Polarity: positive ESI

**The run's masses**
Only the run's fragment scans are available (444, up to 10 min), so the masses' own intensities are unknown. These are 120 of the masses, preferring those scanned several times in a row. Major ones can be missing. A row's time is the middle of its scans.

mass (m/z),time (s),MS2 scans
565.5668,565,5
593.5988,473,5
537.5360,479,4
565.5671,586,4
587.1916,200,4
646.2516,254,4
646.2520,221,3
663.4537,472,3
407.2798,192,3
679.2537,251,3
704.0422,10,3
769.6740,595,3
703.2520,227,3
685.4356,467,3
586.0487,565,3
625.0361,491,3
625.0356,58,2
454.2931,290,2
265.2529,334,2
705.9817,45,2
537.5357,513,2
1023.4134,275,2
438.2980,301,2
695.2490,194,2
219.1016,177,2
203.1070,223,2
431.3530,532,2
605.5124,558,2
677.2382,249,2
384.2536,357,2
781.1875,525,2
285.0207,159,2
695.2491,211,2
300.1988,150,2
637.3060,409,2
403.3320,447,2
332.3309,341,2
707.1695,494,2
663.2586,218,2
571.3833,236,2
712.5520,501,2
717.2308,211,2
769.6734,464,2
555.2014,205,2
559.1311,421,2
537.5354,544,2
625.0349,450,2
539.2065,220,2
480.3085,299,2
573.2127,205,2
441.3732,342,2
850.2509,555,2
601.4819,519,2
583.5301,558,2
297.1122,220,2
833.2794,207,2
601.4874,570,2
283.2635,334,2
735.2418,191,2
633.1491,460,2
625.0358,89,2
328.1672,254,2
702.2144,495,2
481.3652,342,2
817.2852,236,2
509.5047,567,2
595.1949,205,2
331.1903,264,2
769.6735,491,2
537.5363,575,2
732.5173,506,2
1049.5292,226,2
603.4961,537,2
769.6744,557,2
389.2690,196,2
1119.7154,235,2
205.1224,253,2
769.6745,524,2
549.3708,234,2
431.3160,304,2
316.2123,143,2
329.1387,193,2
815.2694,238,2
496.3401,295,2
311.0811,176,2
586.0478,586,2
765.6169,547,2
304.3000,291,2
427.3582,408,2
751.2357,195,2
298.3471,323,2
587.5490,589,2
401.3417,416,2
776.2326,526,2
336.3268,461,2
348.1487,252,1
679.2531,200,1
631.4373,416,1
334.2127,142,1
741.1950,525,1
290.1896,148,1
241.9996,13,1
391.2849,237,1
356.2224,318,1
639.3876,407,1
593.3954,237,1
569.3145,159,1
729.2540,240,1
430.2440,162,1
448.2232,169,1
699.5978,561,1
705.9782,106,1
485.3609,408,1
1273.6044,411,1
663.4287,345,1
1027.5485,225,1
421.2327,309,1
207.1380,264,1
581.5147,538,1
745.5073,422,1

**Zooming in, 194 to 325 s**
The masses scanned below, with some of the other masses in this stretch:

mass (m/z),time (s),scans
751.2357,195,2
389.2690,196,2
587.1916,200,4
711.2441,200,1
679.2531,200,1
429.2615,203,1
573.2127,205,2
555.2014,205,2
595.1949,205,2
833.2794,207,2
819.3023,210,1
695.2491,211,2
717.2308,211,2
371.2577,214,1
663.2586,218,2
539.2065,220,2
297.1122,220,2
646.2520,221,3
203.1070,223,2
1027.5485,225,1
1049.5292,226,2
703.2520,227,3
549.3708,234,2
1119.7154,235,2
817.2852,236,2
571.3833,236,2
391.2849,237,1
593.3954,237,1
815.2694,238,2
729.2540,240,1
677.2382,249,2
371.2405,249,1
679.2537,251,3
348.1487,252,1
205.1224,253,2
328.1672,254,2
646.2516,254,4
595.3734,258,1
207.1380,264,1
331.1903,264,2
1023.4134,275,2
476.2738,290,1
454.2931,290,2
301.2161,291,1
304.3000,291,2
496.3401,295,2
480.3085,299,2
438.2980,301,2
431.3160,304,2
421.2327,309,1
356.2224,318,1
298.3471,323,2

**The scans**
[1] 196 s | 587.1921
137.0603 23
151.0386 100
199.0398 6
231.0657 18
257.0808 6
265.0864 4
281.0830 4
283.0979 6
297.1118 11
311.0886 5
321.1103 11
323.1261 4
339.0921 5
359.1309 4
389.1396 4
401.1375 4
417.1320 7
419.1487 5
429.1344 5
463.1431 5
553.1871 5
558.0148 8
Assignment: Small ions: 151.0386 C8H7O3+, 137.0603 C8H9O2+.

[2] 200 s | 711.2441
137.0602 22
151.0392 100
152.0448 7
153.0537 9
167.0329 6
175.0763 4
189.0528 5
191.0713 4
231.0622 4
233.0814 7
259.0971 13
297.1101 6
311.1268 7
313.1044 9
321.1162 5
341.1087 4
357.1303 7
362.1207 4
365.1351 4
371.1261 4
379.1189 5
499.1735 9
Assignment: Tentative composition C40H39O12+.
Fragment ions:
137.0602 C8H9O2+
151.0392 C8H7O3+
153.0537 C8H9O3+
175.0763 C11H11O2+
233.0814 C13H13O4+
259.0971 C15H15O4+
379.1189 C22H19O6+

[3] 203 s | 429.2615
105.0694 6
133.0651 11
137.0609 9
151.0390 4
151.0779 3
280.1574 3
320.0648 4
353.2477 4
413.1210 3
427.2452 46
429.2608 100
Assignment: Tentative composition C24H38NaO5+.

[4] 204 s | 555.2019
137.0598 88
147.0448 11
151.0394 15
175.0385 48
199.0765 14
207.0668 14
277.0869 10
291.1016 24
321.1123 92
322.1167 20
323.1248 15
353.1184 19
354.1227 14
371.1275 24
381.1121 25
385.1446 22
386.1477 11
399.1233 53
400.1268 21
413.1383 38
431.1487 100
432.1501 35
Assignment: C33H31O8+; most likely C33H30O8 as [M+H]+. No structure assigned.
Fragment ions:
137.0598 C8H9O2+
147.0448 C9H7O2+
151.0394 C8H7O3+
175.0385 C10H7O3+
277.0869 C18H13O3+
291.1016 C19H15O3+
321.1123 C20H17O4+
353.1184 C24H17O3+
371.1275 C24H19O4+
381.1121 C25H17O4+
385.1446 C25H21O4+
399.1233 C25H19O5+
413.1383 C26H21O5+
431.1487 C26H23O6+

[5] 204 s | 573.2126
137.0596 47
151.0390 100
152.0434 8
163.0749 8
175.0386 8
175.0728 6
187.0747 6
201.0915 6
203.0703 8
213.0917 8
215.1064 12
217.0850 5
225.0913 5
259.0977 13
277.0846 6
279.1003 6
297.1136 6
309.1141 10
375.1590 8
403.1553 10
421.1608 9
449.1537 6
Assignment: Tentative composition C33H33O9+.
Fragment ions:
137.0596 C8H9O2+
151.0390 C8H7O3+
163.0749 C10H11O2+
175.0386 C10H7O3+
187.0747 C12H11O2+
201.0915 C13H13O2+
203.0703 C12H11O3+
213.0917 C14H13O2+
215.1064 C14H15O2+
217.0850 C13H13O3+
225.0913 C15H13O2+
375.1590 C24H23O4+
403.1553 C25H23O5+

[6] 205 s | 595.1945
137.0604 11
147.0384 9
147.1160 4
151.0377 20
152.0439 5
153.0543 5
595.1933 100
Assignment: Tentative composition C33H32NaO9+. This ion alone may not settle the call.

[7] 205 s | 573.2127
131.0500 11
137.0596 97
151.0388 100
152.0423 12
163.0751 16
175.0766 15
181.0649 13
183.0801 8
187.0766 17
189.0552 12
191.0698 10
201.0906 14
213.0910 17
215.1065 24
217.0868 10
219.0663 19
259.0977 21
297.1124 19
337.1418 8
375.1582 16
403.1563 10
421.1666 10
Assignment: Tentative composition C33H33O9+.
Fragment ions:
131.0500 C9H7O+
137.0596 C8H9O2+
151.0388 C8H7O3+
163.0751 C10H11O2+
181.0649 C13H9O+
183.0801 C13H11O+
189.0552 C11H9O3+
191.0698 C11H11O3+
201.0906 C13H13O2+
213.0910 C14H13O2+
215.1065 C14H15O2+
217.0868 C13H13O3+
297.1124 C18H17O4+
375.1582 C24H23O4+

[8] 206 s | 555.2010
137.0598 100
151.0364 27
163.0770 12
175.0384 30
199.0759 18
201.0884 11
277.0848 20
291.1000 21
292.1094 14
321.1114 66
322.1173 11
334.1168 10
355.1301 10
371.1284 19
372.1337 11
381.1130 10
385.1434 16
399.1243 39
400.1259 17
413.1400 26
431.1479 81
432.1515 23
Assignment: C33H31O8+; most likely C33H30O8 as [M+H]+. No structure assigned.
Fragment ions:
137.0598 C8H9O2+
175.0384 C10H7O3+
199.0759 C13H11O2+
292.1094 C19H16O3+•
321.1114 C20H17O4+
371.1284 C24H19O4+
381.1130 C25H17O4+
385.1434 C25H21O4+
399.1243 C25H19O5+
413.1400 C26H21O5+
431.1479 C26H23O6+

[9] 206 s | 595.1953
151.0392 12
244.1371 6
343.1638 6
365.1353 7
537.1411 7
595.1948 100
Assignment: Tentative composition C33H32NaO9+. This ion alone may not settle the call.
Fragment ions:
151.0392 C8H7O3+
365.1353 C20H22NaO5+
595.1948 C33H32NaO9+ (precursor)

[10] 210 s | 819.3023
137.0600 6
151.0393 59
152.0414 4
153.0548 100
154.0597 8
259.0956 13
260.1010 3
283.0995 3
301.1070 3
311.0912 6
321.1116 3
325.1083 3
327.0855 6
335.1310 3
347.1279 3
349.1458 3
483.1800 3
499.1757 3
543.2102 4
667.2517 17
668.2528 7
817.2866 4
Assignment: Small ions: 153.0548 C8H9O3+, 137.0600 C8H9O2+.

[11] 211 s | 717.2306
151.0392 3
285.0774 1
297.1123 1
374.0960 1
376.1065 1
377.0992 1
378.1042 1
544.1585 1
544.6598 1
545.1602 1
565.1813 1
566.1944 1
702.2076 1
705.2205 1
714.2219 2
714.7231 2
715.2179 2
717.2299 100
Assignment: The ion is C40H38NaO11+. This ion alone may not settle the call.

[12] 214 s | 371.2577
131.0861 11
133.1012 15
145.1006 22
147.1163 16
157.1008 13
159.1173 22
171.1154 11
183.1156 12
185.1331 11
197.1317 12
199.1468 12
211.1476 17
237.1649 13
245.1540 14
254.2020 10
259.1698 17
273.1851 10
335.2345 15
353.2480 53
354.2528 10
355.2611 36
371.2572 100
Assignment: C24H35O3+; most likely C24H38O5 as [M+H-2H2O]+. No structure assigned. Likely class: Steroids and steroid derivatives.
Structure candidates for C24H38O5 [M+H-2H2O]+, most likely first:
CC(CCC(=O)O)C1CCC2C3C(=CC(O)C12C)C1(C)CCC(O)CC1CC3O: 12%
CC(CCC(=O)O)C1CCC2C3C(=O)C(O)C4CC(O)CCC4(C)C3CCC12C: 10%
CC(CCC(=O)O)C1CCC2C3C(O)C=C4CC(O)CCC4(C)C3C(O)CC12C: 3%
none of these: 75%
Fragment ions:
131.0861 C10H11+
133.1012 C10H13+
145.1006 C11H13+
147.1163 C11H15+
157.1008 C12H13+
159.1173 C12H15+
185.1331 C14H17+
197.1317 C15H17+
211.1476 C16H19+
237.1649 C18H21+
245.1540 C16H21O2+
259.1698 C17H23O2+
273.1851 C18H25O2+ loss of C6H10O
353.2480 C24H33O2+ loss of H2O
371.2572 C24H35O3+ (precursor)

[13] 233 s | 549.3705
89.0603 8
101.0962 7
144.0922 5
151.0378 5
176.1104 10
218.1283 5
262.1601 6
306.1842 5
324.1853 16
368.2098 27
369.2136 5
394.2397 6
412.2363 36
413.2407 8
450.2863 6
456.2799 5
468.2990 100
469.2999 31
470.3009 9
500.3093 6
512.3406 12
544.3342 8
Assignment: Small ions: 101.0962 C6H13O+, 89.0603 C4H9O2+.

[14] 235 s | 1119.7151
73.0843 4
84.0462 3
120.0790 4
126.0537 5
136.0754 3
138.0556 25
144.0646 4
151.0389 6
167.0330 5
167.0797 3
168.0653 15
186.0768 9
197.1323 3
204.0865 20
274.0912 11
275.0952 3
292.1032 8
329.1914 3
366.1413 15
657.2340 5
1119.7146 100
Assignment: Small ions: 168.0653 C8H10NO3+, 136.0754 C8H10NO+.

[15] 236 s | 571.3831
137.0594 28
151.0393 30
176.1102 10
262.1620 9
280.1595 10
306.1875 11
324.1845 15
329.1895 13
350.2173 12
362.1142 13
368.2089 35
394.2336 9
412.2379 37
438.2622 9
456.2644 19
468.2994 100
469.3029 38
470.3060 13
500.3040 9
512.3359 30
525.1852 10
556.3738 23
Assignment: Unassigned.

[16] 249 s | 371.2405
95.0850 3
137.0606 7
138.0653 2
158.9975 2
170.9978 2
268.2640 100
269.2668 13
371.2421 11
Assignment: Tentative composition C18H36NaO6+. The call may need more than this one scan. Much of the strong signal is not assigned to this ion.

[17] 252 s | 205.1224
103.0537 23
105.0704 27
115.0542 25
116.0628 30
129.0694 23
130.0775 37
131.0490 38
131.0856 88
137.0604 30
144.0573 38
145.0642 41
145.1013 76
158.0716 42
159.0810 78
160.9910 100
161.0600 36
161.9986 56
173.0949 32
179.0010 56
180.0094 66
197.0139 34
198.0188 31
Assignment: Tentative composition C13H17O2+.
Fragment ions:
103.0537 C8H7+
105.0704 C8H9+
115.0542 C9H7+ loss of C4H10O2
116.0628 C9H8+•
129.0694 C10H9+ loss of C3H8O2
130.0775 C10H10+•
131.0490 C9H7O+ loss of C4H10O
131.0856 C10H11+ loss of C3H6O2
137.0604 C8H9O2+ loss of C5H8
144.0573 C10H8O+•
145.0642 C10H9O+ loss of C3H8O
145.1013 C11H13+ loss of C2H4O2
159.0810 C11H11O+ loss of C2H6O
161.0600 C10H9O2+ loss of C3H8

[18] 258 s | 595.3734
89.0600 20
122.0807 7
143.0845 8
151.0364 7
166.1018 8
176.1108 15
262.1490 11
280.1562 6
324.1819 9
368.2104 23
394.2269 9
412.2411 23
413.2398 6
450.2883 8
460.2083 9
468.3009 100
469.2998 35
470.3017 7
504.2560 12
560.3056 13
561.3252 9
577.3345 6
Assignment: Small ions: 122.0807 C4H12NO3+, 89.0600 C4H9O2+. Commonly read as 89.0600 (polyethylene glycol unit), though other structures fit.

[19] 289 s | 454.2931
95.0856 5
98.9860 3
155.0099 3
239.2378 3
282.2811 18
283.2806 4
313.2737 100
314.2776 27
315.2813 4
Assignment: Level 3: LPE 16:0 | C21H44NO7P | [M+H]+.
Fragment ions:
95.0856 C7H11+
313.2737 C19H37O3+

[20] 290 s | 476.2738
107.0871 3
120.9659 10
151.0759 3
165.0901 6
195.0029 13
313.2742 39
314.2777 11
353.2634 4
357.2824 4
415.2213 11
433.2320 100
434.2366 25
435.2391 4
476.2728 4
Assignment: Elutes with scan 19, and the two masses fit one molecule, C21H44NO7P, as [M+H]+ there and [M+Na]+ here. A weak lead: LPE 16:0, C21H44NO7P, [M+Na]+.
Fragment ions:
165.0901 C10H13O2+
195.0029 C3H9NaO6P+
313.2742 C19H37O3+
415.2213 C19H37NaO6P+ loss of C2H7NO
433.2320 C19H39NaO7P+ loss of C2H5N
476.2728 C21H44NNaO7P+ (precursor)

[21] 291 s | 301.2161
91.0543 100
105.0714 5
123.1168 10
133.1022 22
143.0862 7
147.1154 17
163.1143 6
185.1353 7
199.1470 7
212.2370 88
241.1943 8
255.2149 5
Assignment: Small ions: 143.0862 C11H11+, 123.1168 C9H15+, 91.0543 C7H7+. Commonly read as 91.0543 (benzyl or tropylium), though other structures fit.

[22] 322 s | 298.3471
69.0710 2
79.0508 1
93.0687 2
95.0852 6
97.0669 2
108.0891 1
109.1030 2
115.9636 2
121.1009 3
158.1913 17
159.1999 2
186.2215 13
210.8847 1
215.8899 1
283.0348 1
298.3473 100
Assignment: Tentative composition C20H44N+. Likely class: Organonitrogen compounds. This scan alone may not settle the call.
Fragment ions:
158.1913 C10H24N+
186.2215 C12H28N+
298.3473 C20H44N+ (precursor)

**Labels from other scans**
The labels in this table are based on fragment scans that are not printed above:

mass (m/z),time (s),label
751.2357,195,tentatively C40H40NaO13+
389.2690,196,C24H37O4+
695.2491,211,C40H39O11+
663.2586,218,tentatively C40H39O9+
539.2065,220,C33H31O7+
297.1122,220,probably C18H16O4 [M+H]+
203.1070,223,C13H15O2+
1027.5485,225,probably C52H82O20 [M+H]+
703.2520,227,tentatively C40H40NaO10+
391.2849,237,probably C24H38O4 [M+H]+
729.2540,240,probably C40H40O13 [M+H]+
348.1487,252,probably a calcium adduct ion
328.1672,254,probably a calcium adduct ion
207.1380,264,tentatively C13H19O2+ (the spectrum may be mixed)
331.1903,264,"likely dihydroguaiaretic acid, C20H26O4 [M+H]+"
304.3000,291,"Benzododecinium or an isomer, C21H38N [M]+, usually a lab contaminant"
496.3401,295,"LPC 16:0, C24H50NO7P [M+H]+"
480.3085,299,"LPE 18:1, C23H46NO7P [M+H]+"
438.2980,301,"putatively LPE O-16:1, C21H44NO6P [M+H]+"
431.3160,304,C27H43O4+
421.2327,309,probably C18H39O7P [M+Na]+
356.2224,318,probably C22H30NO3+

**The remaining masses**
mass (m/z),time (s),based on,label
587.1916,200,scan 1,not assigned
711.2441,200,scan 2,tentatively C40H39O12+
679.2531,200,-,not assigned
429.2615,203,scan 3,tentatively C24H38NaO5+
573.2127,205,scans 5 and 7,tentatively C33H33O9+
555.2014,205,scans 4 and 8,probably C33H30O8 [M+H]+
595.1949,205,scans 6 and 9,tentatively C33H32NaO9+
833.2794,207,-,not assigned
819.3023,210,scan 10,not assigned
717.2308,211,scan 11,probably C40H38NaO11+
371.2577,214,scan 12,probably C24H38O5 [M+H-2H2O]+
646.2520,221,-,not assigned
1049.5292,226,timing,probably [M+Na]+ of the molecule that gives 1027.5485 (C52H82O20)
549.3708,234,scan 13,not assigned
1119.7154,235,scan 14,not assigned
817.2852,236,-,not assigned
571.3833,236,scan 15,not assigned
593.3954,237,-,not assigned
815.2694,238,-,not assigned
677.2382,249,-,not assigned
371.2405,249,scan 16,tentatively C18H36NaO6+ (the spectrum may be mixed)
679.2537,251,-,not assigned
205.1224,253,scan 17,tentatively C13H17O2+
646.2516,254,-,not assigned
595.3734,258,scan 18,not assigned
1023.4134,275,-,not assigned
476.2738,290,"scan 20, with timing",probably [M+Na]+ of the molecule that gives 454.2931 (LPE 16:0)
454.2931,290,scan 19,"LPE 16:0, C21H44NO7P [M+H]+"
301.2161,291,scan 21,not assigned
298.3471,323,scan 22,tentatively C20H44N+

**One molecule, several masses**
- At 225 s, 2 masses probably come from one molecule, C52H82O20: 1027.5485 [M+H]+ and 1049.5292 [M+Na]+.
- At 290 s, 2 masses probably come from one molecule, LPE 16:0 (C21H44NO7P): 454.2931 [M+H]+ and 476.2738 [M+Na]+.